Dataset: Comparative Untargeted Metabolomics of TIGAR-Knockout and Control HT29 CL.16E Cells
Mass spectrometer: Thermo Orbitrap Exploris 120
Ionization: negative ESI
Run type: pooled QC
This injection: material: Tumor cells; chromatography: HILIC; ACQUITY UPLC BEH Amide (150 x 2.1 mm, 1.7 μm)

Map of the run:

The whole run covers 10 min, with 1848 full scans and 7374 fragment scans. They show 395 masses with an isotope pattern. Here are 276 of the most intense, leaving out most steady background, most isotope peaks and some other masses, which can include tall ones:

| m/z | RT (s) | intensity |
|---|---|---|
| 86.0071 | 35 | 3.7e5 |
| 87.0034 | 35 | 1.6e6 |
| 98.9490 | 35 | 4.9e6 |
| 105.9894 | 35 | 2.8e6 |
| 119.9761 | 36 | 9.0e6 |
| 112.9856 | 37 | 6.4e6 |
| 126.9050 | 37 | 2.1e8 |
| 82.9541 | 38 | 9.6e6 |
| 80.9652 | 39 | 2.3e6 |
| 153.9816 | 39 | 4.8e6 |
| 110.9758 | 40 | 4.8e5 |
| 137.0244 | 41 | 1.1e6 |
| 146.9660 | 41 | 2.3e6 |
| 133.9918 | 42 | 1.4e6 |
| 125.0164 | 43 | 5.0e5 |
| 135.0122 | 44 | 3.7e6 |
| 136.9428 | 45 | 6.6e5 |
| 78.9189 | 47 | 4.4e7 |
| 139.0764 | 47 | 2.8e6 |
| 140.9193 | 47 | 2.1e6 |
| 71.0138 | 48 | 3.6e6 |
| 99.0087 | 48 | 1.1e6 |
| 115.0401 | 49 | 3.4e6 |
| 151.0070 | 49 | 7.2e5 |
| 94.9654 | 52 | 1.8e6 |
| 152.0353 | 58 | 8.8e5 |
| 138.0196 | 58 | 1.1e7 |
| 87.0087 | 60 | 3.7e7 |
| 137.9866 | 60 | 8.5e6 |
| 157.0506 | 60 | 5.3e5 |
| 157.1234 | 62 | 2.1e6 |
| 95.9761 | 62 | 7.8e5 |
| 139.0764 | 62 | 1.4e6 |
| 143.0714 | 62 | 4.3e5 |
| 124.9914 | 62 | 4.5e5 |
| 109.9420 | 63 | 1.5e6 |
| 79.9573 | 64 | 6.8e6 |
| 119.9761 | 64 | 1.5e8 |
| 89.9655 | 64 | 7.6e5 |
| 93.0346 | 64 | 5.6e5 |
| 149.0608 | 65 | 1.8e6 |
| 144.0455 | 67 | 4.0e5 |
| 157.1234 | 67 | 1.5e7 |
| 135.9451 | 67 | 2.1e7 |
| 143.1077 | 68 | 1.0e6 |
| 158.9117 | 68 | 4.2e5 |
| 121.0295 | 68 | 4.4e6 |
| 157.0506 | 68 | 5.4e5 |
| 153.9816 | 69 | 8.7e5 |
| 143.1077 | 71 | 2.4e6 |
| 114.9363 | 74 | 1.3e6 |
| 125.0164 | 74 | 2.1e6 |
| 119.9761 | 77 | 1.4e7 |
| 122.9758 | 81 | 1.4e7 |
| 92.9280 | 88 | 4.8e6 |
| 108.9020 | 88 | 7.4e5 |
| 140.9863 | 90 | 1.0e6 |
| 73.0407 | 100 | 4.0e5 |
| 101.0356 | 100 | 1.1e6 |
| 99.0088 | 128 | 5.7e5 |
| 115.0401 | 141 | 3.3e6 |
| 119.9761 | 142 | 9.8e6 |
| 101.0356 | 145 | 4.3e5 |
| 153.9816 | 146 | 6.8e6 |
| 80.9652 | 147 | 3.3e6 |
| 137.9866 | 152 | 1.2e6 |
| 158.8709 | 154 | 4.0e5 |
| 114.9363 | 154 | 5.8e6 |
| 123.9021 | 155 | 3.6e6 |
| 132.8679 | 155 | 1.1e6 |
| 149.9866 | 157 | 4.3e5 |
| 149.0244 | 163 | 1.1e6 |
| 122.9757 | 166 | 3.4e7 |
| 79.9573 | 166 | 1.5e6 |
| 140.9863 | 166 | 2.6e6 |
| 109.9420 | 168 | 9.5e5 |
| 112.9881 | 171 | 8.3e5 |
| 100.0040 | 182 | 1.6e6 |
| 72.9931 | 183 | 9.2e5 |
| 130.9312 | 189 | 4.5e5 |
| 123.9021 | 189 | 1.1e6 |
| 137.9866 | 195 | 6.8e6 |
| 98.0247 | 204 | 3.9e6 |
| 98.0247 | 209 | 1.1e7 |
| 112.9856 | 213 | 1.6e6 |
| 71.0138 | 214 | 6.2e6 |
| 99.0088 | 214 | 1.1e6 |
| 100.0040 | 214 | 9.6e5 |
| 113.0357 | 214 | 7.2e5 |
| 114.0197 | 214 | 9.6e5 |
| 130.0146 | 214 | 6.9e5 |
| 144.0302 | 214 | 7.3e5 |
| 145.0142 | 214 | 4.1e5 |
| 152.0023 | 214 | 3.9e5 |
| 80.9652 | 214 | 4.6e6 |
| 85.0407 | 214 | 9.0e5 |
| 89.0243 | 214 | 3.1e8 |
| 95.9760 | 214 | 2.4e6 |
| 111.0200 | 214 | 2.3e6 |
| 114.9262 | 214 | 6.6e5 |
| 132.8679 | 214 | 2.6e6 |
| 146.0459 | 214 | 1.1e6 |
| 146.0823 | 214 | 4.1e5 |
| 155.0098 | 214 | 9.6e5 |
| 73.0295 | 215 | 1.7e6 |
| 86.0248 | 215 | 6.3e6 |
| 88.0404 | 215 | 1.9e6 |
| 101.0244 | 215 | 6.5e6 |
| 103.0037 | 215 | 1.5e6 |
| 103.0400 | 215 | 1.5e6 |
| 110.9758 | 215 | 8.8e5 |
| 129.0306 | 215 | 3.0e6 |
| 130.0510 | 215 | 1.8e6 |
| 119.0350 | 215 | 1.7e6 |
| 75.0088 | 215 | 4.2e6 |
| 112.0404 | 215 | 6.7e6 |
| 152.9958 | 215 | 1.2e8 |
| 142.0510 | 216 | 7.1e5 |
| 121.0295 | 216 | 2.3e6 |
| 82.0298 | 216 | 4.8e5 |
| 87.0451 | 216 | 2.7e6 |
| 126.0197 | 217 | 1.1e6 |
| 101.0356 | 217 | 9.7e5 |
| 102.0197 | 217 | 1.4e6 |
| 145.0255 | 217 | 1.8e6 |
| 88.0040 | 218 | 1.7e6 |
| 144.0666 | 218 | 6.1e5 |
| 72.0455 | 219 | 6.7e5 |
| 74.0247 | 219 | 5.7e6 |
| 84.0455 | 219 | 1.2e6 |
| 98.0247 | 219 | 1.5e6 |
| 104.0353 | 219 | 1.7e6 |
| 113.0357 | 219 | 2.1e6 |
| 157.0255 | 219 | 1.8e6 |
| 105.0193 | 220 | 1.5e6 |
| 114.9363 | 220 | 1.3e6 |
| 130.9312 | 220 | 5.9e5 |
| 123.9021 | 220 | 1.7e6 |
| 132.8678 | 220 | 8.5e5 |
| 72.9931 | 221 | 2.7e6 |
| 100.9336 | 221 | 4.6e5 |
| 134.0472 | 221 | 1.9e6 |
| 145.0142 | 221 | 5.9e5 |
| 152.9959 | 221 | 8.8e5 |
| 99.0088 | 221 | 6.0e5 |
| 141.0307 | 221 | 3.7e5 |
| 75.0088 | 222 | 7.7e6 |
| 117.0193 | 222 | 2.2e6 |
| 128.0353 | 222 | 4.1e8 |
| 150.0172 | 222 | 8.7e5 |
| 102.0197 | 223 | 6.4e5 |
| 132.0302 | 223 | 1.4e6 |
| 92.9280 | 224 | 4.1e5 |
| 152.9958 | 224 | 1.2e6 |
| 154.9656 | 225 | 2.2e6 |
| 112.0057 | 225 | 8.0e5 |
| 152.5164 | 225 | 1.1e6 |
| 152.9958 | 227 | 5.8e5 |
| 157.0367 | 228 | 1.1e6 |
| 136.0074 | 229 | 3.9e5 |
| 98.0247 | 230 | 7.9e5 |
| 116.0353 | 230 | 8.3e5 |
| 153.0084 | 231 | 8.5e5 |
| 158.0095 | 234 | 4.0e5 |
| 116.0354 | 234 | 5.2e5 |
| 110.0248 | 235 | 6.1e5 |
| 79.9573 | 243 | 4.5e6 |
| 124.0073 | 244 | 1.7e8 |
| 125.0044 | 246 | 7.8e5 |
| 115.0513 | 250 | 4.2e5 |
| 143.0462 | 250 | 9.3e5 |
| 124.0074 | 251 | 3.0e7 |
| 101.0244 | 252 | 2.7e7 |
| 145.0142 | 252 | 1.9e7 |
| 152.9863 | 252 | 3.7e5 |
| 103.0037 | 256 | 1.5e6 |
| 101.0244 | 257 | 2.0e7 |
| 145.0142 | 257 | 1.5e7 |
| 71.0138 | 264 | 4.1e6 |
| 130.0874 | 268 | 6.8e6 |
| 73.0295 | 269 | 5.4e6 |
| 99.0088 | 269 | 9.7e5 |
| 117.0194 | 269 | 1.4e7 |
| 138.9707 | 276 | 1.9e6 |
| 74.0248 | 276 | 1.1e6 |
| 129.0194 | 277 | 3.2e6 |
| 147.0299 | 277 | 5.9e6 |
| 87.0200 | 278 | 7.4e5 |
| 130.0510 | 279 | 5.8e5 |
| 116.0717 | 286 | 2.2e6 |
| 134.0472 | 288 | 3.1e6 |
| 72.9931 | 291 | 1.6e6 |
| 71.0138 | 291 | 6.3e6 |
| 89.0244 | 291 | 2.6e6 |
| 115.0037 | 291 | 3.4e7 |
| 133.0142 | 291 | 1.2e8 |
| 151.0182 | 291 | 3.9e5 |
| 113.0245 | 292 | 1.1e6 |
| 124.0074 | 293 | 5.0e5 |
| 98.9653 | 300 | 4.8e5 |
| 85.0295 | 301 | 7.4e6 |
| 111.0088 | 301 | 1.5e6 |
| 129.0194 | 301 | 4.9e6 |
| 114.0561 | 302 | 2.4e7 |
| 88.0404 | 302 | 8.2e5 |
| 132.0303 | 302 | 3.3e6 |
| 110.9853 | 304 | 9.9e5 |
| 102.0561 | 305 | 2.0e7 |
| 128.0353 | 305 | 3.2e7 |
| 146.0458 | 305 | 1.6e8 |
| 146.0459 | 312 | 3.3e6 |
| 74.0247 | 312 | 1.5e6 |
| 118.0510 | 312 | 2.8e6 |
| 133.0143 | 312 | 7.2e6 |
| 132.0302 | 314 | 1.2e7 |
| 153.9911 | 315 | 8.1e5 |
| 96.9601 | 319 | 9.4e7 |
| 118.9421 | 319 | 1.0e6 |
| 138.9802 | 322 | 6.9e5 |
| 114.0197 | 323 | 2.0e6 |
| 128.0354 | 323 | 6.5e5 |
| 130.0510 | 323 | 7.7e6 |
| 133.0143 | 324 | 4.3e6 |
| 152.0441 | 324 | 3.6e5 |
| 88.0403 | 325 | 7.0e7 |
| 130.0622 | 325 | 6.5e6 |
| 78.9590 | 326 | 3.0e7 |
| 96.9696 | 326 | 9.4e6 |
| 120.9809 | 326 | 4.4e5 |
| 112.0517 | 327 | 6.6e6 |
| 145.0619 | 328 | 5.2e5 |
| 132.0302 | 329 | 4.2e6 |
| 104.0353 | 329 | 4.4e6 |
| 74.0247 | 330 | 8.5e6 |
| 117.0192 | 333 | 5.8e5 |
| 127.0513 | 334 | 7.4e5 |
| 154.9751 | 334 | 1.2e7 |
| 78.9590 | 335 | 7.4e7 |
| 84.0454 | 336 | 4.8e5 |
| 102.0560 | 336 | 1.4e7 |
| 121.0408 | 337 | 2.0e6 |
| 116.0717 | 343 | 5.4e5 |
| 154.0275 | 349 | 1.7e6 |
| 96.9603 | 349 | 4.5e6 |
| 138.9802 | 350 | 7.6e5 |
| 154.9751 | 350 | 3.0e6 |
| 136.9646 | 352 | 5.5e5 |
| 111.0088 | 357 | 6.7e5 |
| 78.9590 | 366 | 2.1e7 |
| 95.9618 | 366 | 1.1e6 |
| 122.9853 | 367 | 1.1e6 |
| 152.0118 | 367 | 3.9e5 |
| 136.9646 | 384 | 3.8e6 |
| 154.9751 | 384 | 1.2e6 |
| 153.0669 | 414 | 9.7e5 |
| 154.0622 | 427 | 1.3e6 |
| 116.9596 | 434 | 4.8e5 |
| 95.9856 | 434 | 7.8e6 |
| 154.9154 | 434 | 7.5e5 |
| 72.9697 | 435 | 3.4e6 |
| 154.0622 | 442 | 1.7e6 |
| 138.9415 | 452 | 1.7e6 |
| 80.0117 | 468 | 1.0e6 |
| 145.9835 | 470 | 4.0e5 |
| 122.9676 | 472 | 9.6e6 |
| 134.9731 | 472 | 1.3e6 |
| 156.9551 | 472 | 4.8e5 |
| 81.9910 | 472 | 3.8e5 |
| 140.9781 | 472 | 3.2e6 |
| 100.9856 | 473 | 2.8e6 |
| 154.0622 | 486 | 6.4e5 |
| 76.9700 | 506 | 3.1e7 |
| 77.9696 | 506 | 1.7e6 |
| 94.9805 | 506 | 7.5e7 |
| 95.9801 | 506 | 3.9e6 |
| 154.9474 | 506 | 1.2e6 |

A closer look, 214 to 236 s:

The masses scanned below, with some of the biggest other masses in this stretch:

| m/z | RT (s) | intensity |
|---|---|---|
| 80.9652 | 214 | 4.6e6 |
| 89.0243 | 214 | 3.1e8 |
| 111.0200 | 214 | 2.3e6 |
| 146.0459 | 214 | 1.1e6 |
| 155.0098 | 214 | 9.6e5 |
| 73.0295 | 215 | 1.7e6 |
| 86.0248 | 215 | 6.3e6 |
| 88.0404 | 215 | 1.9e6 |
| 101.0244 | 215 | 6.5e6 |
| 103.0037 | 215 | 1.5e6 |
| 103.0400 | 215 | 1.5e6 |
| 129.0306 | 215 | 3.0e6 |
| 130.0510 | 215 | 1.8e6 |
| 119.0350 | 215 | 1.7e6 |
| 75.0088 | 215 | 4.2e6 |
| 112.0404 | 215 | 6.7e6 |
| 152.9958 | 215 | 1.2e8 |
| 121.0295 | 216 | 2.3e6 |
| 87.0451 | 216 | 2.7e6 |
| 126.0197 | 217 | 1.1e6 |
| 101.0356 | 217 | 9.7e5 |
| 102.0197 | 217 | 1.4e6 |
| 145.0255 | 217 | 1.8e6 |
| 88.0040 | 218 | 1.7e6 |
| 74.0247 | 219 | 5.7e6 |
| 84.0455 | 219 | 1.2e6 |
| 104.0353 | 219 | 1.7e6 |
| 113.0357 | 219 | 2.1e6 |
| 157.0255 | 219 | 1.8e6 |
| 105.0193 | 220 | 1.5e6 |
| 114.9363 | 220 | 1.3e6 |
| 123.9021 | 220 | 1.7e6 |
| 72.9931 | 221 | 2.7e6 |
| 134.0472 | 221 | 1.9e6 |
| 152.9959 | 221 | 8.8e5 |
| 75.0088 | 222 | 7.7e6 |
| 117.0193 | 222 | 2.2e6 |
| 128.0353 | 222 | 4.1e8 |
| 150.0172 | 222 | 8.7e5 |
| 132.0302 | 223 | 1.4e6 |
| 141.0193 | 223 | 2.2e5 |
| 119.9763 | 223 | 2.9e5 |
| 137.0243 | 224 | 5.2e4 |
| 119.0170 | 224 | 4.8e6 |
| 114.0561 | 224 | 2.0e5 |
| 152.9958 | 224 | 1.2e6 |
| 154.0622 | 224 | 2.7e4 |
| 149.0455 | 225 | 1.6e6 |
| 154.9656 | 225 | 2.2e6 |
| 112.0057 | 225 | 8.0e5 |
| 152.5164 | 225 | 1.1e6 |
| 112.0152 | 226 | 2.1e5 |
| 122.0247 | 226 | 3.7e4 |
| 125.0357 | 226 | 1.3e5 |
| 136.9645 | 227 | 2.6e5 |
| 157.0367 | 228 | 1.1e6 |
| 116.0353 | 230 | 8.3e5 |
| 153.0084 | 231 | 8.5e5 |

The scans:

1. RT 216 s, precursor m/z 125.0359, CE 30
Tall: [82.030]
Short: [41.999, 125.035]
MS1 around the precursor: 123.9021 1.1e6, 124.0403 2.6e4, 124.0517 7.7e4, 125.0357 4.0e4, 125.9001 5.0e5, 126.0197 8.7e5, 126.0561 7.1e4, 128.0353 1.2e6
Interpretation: Composition C5H5N2O2-; not identified further. Estimated probability 0.99.
Peak formulas, by exact mass: 41.999 CNO- loss of C4H5NO; 82.030 C4H4NO- loss of HNCO; 125.035 C5H5N2O2- precursor

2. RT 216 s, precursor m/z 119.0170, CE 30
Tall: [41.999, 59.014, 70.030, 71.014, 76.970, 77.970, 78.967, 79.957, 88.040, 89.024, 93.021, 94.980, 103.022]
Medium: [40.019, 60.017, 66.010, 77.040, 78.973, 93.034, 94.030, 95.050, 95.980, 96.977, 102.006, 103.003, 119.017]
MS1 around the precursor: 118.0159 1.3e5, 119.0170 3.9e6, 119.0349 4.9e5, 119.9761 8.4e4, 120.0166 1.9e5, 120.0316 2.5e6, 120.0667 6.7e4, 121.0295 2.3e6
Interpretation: Mass differences fit C3H6 to 76.970, CH4S to 71.014. Small ions: 71.014 C3H3O2-, 59.014 C2H3O2-, 40.019 C2H2N-.

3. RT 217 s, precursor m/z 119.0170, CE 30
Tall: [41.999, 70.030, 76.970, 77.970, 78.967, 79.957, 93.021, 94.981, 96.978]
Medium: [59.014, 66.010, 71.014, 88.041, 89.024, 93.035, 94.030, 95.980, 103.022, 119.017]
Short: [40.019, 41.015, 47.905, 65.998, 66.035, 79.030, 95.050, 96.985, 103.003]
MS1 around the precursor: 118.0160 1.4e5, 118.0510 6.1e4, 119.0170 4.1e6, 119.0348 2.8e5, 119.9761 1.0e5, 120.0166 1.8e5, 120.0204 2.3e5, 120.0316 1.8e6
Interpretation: Mass differences fit C3H6 to 76.970, CH4S to 71.014. Small ions: 71.014 C3H3O2-, 59.014 C2H3O2-, 40.019 C2H2N-.

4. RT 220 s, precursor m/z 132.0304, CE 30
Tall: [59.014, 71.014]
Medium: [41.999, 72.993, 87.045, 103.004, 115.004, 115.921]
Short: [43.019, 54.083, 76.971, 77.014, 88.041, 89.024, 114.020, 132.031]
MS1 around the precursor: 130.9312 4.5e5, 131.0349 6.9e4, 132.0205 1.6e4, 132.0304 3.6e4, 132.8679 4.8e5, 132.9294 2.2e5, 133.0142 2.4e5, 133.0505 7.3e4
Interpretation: Small ions: 115.004 C4H3O4-, 114.020 C4H4NO3-, 103.004 C3H3O4-, 89.024 C3H5O3-, 88.041 C3H6NO2-, 72.993 C2HO3-, 71.014 C3H3O2-, 59.014 C2H3O2-, 43.019 C2H3O-. The spectrum may be mixed.

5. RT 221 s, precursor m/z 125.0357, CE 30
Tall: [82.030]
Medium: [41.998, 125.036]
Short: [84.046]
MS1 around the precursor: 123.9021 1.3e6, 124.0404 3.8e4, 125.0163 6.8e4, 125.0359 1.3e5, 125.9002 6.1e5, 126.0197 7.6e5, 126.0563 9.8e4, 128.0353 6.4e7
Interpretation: Composition C5H5N2O2-; not identified further. Estimated probability 0.99.
Peak formulas, by exact mass: 41.998 CNO- loss of C4H5NO; 82.030 C4H4NO- loss of HNCO; 125.036 C5H5N2O2- precursor

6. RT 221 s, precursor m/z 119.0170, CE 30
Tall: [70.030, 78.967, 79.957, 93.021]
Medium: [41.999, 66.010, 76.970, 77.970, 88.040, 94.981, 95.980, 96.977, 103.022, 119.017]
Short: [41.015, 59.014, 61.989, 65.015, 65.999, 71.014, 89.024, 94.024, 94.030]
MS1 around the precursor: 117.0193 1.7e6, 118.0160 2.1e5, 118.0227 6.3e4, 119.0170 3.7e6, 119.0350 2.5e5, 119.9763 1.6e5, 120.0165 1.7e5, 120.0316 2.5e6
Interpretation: Tentative composition C4H7O2S-. The call may need more than this one scan. Some main peaks are unassigned, so the spectrum may be mixed.

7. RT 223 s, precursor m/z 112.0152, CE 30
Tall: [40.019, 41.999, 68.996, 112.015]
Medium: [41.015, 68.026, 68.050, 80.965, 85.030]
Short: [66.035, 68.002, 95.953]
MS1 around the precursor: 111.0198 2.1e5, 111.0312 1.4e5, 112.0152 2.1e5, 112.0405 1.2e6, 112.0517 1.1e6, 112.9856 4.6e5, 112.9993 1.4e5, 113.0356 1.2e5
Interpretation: C3H2N3O2-; most likely C3H3N3O2 as [M-H]-. No structure assigned. The spectrum may be mixed.

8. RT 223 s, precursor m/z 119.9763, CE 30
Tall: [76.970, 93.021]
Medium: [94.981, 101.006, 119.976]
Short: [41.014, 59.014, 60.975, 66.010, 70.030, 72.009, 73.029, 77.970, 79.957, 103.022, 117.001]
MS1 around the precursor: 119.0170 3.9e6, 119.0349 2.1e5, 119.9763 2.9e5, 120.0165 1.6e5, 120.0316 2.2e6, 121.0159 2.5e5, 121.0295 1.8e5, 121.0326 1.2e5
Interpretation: C2H2NO3S-; most likely C2H3NO3S as [M-H]-. No structure assigned. Estimated probability 0.87. The spectrum may be mixed.
Candidates for C2H3NO3S [M-H]-, with the chance of each: 1,1-dioxothiazetidin-3-one, O=C1CS(=O)(=O)N1: 0.18; N-(oxomethylidene)methanesulfonamide, CS(=O)(=O)N=C=O: 0.18; not listed: 0.64
Peak formulas, by exact mass: 60.975 CHOS- loss of CHNO2; 72.009 C2H2NO2- loss of OS; 76.970 CHO2S- loss of HNCO; 119.976 C2H2NO3S- precursor

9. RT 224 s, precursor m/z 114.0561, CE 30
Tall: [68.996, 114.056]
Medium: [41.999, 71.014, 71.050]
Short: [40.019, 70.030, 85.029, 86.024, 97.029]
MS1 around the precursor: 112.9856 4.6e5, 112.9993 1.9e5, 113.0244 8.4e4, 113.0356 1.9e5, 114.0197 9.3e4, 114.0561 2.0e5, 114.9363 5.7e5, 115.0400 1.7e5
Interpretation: Composition C5H8NO2-; not identified further. Estimated probability 1.00.
Peak formulas, by exact mass: 40.019 C2H2N- loss of C3H6O2; 41.999 CNO- loss of C4H8O; 70.030 C3H4NO- loss of C2H4O; 71.014 C3H3O2- loss of C2H5N; 71.050 C4H7O- loss of HNCO; 85.029 C4H5O2- loss of CH3N; 86.024 C3H4NO2- loss of C2H4; 97.029 C5H5O2- loss of NH3; 114.056 C5H8NO2- precursor

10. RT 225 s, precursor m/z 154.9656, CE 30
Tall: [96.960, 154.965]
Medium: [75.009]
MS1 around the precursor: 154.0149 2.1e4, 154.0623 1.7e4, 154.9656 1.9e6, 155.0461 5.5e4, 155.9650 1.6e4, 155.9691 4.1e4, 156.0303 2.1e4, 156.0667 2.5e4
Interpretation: [M-H]- of C2H4O6S; best candidate, uncertain: 2-(sulfooxy)acetic acid, O=C(O)COS(=O)(=O)O. Estimated probability 0.57. Class: Organic sulfuric acids and derivatives.
Candidates for C2H4O6S [M-H]-, with the chance of each: 2-(sulfooxy)acetic acid, O=C(O)COS(=O)(=O)O: 0.57; not listed: 0.43
Peak formulas, by exact mass: 75.009 C2H3O3- loss of SO3; 96.960 HO4S- loss of C2H2O2; 154.965 C2H3O6S- precursor

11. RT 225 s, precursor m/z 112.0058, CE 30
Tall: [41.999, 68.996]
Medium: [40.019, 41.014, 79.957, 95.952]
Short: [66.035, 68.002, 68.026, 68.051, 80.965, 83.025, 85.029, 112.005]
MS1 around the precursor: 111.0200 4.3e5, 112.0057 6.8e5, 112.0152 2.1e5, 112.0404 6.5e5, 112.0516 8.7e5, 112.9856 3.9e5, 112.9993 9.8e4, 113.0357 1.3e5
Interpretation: Small ions: 40.019 C2H2N-. The spectrum may be mixed.

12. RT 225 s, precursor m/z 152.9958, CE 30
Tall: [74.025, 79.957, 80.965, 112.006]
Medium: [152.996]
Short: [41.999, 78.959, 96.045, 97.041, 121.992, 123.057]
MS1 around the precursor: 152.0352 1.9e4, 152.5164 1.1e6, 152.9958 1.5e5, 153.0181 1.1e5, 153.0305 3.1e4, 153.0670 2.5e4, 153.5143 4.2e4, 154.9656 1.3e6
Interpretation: Small ions: 74.025 C2H4NO2-. Commonly read as 74.025 (glycinate), though other structures fit. The spectrum may be mixed.

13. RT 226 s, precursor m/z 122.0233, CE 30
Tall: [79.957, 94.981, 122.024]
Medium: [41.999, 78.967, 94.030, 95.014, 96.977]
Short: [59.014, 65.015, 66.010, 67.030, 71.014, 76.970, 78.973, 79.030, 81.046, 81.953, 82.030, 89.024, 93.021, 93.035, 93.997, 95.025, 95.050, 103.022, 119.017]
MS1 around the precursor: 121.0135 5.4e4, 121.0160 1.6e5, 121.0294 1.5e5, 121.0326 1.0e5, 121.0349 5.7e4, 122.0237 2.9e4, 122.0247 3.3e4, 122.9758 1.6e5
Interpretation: Likely inorganic or metal-containing ion. This scan alone may not settle the call. Estimated probability 0.78. The spectrum may be mixed.

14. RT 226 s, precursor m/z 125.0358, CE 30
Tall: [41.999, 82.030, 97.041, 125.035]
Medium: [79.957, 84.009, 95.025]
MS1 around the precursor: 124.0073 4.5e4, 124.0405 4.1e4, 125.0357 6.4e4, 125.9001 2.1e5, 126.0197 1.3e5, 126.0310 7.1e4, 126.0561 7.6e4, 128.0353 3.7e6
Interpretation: Composition C5H5N2O2-; not identified further. Estimated probability 0.99.
Peak formulas, by exact mass: 41.999 CNO- loss of C4H5NO; 82.030 C4H4NO- loss of HNCO; 84.009 C3H2NO2- loss of C2H3N; 95.025 C4H3N2O- loss of CH2O; 97.041 C4H5N2O- loss of CO; 125.035 C5H5N2O2- precursor

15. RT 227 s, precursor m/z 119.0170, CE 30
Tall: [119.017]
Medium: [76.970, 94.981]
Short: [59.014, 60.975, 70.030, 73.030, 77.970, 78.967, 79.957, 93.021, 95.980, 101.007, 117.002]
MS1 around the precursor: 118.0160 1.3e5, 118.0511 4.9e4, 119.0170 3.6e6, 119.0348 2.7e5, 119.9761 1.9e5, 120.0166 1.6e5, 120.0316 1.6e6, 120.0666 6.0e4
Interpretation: Mass differences fit C3H6 to 76.970. Small ions: 73.030 C3H5O2-, 59.014 C2H3O2-.

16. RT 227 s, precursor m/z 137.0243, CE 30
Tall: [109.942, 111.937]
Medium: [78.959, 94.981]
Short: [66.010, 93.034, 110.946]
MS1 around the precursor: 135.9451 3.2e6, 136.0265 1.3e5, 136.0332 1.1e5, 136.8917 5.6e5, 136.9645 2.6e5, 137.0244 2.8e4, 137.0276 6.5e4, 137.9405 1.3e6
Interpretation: C7H5O3-; most likely C7H6O3 as [M-H]-. No structure assigned. The spectrum may be mixed.

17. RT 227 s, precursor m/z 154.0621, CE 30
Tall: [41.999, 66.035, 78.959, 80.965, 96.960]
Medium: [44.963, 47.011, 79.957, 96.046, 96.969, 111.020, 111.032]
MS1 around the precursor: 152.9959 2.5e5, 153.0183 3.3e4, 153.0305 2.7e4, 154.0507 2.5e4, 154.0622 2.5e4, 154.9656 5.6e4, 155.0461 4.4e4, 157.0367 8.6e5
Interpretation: Composition C6H8N3O2-; not identified further. The spectrum may be mixed.

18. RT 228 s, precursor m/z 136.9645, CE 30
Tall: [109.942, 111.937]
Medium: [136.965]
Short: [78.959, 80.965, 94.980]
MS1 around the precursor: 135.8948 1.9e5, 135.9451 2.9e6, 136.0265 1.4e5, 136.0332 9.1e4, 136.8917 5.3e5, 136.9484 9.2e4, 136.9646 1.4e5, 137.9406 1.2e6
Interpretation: Likely inorganic or metal-containing ion. Estimated probability 0.80. The spectrum may be mixed.

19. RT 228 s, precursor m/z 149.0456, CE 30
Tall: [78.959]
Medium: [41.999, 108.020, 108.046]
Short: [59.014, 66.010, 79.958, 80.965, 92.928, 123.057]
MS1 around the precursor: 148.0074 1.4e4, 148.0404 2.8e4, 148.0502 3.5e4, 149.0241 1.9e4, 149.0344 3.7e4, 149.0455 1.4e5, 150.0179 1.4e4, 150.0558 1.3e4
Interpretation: Tentative composition C5H9O5-. Some main peaks are unassigned, so the spectrum may be mixed.

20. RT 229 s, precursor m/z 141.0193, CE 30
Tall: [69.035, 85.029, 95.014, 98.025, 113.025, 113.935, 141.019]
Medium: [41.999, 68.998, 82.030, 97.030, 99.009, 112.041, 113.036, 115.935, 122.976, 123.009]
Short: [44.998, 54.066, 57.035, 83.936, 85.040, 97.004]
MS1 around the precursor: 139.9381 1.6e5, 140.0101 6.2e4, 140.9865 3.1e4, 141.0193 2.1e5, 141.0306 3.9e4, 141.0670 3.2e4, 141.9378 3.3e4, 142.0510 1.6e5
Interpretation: Mass differences fit CO to 113.025, C2H2O to 99.009, CO2 to 97.030, CH2O2 to 95.014. Small ions: 113.025 C5H5O3-, 99.009 C4H3O3-, 95.014 C5H3O2-, 85.029 C4H5O2-, 69.035 C4H5O-. Commonly read as 113.025 (hexuronic acid or hexose fragment), though other structures fit.

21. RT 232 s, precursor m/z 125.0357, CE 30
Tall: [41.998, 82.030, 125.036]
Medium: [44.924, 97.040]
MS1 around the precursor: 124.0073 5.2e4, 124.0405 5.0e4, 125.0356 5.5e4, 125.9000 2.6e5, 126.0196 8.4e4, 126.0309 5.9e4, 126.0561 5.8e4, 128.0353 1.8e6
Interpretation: Composition C5H5N2O2-; not identified further. Estimated probability 0.99.
Peak formulas, by exact mass: 41.998 CNO- loss of C4H5NO; 82.030 C4H4NO- loss of HNCO; 97.040 C4H5N2O- loss of CO; 125.036 C5H5N2O2- precursor

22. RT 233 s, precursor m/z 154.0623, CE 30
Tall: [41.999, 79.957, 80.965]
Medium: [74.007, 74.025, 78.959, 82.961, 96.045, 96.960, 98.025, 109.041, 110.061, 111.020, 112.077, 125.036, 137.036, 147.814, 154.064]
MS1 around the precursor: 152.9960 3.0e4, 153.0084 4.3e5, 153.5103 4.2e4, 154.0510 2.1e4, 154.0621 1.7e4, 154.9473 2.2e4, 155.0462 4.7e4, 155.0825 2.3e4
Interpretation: Composition C6H8N3O2-; not identified further. Some main peaks are unassigned, so the spectrum may be mixed. The spectrum may be mixed.

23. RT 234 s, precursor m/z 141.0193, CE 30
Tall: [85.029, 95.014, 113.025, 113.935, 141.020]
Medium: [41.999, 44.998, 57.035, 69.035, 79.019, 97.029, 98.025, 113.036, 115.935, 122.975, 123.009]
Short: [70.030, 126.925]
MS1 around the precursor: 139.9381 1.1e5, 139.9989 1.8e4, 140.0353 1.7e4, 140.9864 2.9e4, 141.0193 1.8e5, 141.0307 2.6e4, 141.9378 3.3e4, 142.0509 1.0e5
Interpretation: Composition C6H5O4-; not identified further. Estimated probability 1.00.
Peak formulas, by exact mass: 44.998 CHO2- loss of C5H4O2; 57.035 C3H5O- loss of C3O3; 69.035 C4H5O- loss of C2O3; 79.019 C5H3O- loss of CH2O3; 85.029 C4H5O2- loss of C2O2; 95.014 C5H3O2- loss of CH2O2; 97.029 C5H5O2- loss of CO2; 113.025 C5H5O3- loss of CO; 141.020 C6H5O4- precursor

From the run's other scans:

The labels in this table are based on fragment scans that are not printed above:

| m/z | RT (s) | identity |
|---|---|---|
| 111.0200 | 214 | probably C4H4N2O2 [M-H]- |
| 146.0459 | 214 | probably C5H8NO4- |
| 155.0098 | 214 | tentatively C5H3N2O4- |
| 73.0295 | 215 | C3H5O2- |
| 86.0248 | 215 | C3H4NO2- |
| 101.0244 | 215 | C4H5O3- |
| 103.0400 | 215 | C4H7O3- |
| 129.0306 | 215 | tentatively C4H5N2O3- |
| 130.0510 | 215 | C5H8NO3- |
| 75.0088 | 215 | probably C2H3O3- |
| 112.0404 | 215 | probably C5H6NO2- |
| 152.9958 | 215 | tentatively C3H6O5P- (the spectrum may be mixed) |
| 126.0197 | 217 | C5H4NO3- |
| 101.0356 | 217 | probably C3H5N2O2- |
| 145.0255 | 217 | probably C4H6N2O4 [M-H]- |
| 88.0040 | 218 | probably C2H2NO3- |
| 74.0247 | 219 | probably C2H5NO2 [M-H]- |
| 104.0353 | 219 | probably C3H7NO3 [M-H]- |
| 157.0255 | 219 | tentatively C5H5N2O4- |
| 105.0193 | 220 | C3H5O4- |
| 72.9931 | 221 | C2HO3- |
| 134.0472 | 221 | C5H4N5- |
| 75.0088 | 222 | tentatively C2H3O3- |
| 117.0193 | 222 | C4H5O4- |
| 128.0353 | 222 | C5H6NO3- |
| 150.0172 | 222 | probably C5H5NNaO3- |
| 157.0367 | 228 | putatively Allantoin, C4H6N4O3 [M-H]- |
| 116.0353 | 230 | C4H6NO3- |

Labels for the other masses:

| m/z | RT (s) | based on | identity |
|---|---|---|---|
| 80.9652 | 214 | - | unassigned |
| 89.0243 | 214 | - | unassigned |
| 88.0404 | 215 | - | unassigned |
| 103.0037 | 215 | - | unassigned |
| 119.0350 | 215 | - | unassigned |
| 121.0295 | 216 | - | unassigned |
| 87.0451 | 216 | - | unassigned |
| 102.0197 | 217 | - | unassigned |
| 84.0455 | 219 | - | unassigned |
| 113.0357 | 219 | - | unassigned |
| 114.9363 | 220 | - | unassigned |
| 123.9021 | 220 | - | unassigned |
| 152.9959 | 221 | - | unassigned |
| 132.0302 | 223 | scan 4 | unassigned |
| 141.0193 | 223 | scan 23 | C6H5O4- |
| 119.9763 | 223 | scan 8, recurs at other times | probably C2H3NO3S [M-H]- (the spectrum may be mixed) (perhaps background, or a peak's tail) |
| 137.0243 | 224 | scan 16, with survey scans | probably an isotope peak of 135.0274, and not the ion that its scan alone suggests |
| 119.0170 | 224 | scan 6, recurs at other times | tentatively C4H7O2S- (the spectrum may be mixed) (perhaps background, or a peak's tail) |
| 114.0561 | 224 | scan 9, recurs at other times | C5H8NO2- (perhaps background, or a peak's tail) |
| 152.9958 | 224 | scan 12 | unassigned |
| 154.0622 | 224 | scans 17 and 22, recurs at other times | probably C6H8N3O2- (the spectrum may be mixed) (perhaps background, or a peak's tail) |
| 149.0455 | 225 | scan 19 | tentatively C5H9O5- (the spectrum may be mixed) |
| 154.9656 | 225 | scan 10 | tentatively 2-(sulfooxy)acetic acid, C2H4O6S [M-H]- |
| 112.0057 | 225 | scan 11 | unassigned |
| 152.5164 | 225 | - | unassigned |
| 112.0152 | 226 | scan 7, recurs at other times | probably C3H3N3O2 [M-H]- (the spectrum may be mixed) (perhaps background, or a peak's tail) |
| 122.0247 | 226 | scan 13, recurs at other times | probably an inorganic or metal-containing ion (perhaps background, or a peak's tail) |
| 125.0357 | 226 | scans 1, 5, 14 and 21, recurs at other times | C5H5N2O2- (perhaps background, or a peak's tail) |
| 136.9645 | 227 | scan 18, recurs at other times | probably an inorganic or metal-containing ion (perhaps background, or a peak's tail) |
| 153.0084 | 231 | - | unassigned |